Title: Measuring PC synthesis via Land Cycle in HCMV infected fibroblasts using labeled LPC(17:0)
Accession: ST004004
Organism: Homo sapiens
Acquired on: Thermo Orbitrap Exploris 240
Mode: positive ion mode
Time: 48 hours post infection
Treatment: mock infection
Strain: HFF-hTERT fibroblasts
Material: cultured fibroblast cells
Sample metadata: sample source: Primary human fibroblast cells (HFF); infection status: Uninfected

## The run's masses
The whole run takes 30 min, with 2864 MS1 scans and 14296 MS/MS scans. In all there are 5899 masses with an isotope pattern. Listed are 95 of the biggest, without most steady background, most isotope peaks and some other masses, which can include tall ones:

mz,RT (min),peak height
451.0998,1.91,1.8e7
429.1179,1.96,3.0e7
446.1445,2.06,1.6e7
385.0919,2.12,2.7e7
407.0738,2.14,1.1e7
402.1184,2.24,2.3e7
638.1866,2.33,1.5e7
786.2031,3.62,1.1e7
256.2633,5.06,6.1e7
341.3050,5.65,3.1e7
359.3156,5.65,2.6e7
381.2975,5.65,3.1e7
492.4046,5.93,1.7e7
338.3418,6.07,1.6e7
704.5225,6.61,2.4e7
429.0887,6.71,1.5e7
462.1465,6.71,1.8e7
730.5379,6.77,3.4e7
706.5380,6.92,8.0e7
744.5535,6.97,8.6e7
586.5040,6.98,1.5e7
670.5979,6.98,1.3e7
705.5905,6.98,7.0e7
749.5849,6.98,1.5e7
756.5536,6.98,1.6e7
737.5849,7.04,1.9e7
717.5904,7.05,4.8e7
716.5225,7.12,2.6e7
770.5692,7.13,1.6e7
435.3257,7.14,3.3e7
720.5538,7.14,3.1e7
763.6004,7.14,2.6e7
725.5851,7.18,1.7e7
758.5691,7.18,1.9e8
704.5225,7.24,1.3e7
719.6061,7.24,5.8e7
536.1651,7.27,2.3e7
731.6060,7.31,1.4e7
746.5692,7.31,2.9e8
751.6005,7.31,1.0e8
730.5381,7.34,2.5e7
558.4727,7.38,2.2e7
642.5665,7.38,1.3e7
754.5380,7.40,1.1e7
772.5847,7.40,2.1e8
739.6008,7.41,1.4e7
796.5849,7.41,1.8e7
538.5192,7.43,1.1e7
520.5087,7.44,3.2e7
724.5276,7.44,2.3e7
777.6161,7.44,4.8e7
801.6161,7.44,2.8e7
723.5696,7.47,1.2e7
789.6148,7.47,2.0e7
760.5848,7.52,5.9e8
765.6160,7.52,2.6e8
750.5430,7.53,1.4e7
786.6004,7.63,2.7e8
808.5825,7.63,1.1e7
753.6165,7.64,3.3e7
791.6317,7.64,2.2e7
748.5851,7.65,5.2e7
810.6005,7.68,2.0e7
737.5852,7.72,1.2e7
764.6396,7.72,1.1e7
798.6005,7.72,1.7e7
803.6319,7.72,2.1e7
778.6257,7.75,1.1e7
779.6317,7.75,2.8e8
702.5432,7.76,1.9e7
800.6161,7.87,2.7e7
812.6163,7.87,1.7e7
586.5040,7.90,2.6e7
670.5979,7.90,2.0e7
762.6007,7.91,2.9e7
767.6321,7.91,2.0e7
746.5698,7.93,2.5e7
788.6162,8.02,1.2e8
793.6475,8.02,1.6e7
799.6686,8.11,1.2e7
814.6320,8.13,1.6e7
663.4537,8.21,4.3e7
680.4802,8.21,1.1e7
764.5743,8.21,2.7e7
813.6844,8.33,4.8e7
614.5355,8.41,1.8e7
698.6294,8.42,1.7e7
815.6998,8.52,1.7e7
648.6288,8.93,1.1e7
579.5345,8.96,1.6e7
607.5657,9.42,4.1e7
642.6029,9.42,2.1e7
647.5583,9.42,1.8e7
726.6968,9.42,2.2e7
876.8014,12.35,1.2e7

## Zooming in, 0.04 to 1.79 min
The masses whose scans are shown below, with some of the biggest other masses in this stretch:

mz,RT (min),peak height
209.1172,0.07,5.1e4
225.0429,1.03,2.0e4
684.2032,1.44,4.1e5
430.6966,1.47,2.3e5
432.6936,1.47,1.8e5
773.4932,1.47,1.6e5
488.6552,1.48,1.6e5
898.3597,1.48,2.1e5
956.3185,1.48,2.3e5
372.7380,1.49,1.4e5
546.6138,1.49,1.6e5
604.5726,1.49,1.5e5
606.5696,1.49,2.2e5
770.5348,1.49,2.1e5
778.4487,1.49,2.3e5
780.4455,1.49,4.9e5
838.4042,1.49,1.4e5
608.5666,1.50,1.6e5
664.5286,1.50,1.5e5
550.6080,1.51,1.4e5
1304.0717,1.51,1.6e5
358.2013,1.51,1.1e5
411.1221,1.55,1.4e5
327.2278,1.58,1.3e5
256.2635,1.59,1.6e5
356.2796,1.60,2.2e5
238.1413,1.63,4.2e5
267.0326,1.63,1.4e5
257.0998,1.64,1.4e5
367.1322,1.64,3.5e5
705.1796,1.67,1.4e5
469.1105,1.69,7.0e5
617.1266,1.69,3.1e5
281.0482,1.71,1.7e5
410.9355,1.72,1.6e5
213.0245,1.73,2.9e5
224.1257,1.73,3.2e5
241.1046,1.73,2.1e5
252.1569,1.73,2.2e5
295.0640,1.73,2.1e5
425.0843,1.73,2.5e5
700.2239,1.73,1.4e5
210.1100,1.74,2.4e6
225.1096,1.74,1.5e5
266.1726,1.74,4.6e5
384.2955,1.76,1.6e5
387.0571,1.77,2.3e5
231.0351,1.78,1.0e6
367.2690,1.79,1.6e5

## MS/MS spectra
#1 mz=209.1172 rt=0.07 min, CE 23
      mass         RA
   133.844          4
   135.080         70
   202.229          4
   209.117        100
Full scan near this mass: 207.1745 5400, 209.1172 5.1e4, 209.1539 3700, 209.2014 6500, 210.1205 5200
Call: Ion formula C12H17O3+; adduct and structure open. (p = 0.97).
Assigned peaks:
  135.080 C9H11O+ loss of C3H6O2
  209.117 C12H17O3+ precursor

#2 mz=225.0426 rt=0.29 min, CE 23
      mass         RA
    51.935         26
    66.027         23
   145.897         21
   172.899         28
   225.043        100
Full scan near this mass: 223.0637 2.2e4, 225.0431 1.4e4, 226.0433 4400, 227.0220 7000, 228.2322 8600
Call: Likely inorganic or metal-containing ion. (p = 0.65)

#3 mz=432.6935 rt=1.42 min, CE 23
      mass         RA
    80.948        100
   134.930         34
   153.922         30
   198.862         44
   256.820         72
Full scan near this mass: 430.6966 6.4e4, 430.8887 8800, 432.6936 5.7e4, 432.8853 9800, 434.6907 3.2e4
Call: Likely inorganic or metal-containing ion. (p = 0.65)

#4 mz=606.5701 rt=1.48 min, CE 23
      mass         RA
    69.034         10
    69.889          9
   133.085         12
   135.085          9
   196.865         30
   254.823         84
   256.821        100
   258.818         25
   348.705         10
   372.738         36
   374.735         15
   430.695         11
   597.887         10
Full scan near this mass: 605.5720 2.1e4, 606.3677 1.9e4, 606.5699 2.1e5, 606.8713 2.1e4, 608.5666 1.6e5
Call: Likely inorganic or metal-containing ion. (p = 0.80)

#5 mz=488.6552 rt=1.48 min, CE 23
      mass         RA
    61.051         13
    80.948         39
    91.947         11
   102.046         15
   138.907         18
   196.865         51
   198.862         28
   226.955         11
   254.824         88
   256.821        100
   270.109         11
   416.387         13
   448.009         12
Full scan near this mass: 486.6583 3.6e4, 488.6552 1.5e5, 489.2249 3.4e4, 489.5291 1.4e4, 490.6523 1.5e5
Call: Likely inorganic or metal-containing ion. (p = 0.80)

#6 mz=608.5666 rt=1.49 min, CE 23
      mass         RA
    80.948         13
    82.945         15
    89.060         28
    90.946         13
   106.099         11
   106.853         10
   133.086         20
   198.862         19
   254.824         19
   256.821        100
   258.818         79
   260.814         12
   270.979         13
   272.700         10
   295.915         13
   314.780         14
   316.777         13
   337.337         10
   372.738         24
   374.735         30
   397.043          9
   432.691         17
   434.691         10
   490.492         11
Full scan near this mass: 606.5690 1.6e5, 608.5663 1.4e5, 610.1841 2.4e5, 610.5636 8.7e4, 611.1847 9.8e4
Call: Likely inorganic or metal-containing ion. (p = 0.80)

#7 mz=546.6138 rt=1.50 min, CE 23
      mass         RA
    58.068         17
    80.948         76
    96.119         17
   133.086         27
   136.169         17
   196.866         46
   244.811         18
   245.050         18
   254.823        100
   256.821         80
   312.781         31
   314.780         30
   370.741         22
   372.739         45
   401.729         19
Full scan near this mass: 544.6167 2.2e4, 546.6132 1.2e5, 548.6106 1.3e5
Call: Likely inorganic or metal-containing ion. (p = 0.80)

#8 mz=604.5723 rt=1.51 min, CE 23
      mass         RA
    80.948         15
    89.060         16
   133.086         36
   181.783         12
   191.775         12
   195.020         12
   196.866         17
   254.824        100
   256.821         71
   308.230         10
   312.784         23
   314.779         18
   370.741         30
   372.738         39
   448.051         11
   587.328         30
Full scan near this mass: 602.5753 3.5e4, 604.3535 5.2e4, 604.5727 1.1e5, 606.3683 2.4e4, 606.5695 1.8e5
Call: Likely inorganic or metal-containing ion. (p = 0.80)

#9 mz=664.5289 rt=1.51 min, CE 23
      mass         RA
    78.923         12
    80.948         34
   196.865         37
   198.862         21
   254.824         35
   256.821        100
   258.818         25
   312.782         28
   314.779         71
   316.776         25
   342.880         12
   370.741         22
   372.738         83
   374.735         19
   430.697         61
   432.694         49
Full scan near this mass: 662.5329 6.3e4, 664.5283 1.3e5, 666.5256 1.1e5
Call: Likely inorganic or metal-containing ion. (p = 0.80)

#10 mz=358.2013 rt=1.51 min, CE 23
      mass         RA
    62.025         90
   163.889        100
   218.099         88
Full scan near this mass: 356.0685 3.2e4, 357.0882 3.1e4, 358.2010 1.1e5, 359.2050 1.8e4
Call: Ion formula probably C21H28NO4+. This scan alone may not settle the call.

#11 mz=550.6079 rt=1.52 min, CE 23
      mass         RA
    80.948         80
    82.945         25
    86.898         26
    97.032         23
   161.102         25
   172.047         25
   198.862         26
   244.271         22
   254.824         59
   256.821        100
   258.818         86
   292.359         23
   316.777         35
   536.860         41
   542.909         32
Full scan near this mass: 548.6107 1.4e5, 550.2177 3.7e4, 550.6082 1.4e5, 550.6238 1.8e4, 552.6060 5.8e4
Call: Likely inorganic or metal-containing ion. (p = 0.65)

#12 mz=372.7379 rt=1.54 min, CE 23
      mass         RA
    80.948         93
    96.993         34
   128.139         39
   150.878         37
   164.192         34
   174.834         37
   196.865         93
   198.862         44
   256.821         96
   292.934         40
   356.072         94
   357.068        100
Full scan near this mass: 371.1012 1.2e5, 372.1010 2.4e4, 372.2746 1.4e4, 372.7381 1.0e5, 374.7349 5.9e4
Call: Likely inorganic or metal-containing ion. (p = 0.80)

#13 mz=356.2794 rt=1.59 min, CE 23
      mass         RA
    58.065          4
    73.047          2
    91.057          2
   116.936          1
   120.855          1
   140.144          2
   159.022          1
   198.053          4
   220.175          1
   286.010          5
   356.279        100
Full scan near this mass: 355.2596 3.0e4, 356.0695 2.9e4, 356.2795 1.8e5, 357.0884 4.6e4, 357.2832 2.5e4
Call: Ion formula C20H38NO4+; adduct and structure open. This scan alone may not settle the call.

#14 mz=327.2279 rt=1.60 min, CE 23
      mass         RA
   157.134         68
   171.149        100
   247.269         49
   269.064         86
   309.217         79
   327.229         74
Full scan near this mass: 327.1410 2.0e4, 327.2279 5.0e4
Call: Ion formula probably C17H31N2O4+. (p = 0.71).
Assigned peaks:
  157.134 C8H17N2O+
  171.149 C9H19N2O+
  309.217 C17H29N2O3+ loss of H2O
  327.229 C17H31N2O4+ precursor

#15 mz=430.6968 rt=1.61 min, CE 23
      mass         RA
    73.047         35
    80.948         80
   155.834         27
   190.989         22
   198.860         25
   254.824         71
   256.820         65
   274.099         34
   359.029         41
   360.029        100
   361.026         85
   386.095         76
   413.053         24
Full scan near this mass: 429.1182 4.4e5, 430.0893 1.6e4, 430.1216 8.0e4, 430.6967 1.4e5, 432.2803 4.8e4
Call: Likely inorganic or metal-containing ion. This scan alone may not settle the call. (p = 0.78)

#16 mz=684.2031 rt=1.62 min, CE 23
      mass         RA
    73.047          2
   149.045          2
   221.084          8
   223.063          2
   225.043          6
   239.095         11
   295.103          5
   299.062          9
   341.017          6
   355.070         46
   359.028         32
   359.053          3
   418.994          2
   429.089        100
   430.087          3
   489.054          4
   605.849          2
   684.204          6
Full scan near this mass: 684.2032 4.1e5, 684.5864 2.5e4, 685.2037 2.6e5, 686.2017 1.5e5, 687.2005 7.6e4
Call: Likely siloxane background ion. (p = 0.95)

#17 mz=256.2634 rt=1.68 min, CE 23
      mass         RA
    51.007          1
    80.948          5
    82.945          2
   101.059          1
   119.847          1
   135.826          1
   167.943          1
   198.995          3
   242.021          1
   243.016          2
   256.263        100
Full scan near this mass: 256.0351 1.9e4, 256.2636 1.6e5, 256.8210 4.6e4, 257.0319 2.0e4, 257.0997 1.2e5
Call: Ion formula probably C16H34NO+. This scan alone may not settle the call.

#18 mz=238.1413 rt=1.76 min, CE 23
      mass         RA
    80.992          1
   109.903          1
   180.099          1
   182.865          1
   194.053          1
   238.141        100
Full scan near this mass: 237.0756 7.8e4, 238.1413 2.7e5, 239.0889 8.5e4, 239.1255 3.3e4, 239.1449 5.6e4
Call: Ion formula probably C11H21NNaO3+.

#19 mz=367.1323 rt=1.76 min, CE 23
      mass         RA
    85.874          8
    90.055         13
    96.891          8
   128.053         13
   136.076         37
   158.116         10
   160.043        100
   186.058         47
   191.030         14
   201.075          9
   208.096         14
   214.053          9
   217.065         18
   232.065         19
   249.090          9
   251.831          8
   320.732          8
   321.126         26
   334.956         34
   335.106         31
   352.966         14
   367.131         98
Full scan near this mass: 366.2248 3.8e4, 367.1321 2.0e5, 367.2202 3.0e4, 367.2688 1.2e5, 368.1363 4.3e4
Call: Likely COC(=O)C(NC(=O)Cc1ccccc1)C1NC(C(=O)O)C(C)(C)S1 (C17H22N2O5S, [M+H]+). (p = 0.71).
Chance of each structure for C17H22N2O5S [M+H]+:
  COC(=O)C(NC(=O)Cc1ccccc1)C1NC(C(=O)O)C(C)(C)S1, p=0.71
  other, p=0.29
Assigned peaks:
  90.055 C3H8NO2+
  128.053 C6H10NS+
  136.076 C8H10NO+
  160.043 C6H10NO2S+
  186.058 C8H12NO2S+
  208.096 C11H14NO3+
  214.053 C9H12NO3S+
  232.065 C9H14NO4S+
  249.090 C9H17N2O4S+
  321.126 C16H21N2O3S+ loss of CH2O2
  335.106 C16H19N2O4S+ loss of CH4O
  367.131 C17H23N2O5S+ precursor

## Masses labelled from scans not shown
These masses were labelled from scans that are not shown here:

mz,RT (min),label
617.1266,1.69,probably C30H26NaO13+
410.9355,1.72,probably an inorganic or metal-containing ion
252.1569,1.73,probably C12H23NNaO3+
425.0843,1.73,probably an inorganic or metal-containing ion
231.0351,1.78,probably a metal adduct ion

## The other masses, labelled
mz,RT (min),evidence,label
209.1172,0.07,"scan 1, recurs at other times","C12H17O3+ (perhaps background, or a peak's tail)"
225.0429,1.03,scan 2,probably an inorganic or metal-containing ion
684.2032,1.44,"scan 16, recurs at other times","probably a siloxane background ion (perhaps background, or a peak's tail)"
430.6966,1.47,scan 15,probably an inorganic or metal-containing ion
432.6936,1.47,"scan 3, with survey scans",probably an isotope peak of 430.6966
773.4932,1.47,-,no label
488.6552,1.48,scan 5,probably an inorganic or metal-containing ion
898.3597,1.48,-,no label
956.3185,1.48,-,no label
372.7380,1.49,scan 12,probably an inorganic or metal-containing ion
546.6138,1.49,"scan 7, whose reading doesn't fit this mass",no label
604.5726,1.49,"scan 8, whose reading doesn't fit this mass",no label
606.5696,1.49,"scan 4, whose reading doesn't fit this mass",no label
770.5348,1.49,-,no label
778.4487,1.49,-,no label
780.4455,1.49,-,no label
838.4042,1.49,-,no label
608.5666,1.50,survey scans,probably an isotope peak of 606.5696
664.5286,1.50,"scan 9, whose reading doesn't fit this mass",no label
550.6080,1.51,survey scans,probably an isotope peak of 548.6108
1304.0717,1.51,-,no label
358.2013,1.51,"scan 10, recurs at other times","tentatively C21H28NO4+ (perhaps background, or a peak's tail)"
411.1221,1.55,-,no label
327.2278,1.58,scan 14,tentatively C17H31N2O4+
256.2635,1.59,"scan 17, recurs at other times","tentatively C16H34NO+ (perhaps background, or a peak's tail)"
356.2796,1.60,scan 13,probably C20H38NO4+
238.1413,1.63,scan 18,tentatively C11H21NNaO3+
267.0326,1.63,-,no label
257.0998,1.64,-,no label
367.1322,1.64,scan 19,"likely COC(=O)C(NC(=O)Cc1ccccc1)C1NC(C(=O)O)C(C)(C)S1, C17H22N2O5S [M+H]+"
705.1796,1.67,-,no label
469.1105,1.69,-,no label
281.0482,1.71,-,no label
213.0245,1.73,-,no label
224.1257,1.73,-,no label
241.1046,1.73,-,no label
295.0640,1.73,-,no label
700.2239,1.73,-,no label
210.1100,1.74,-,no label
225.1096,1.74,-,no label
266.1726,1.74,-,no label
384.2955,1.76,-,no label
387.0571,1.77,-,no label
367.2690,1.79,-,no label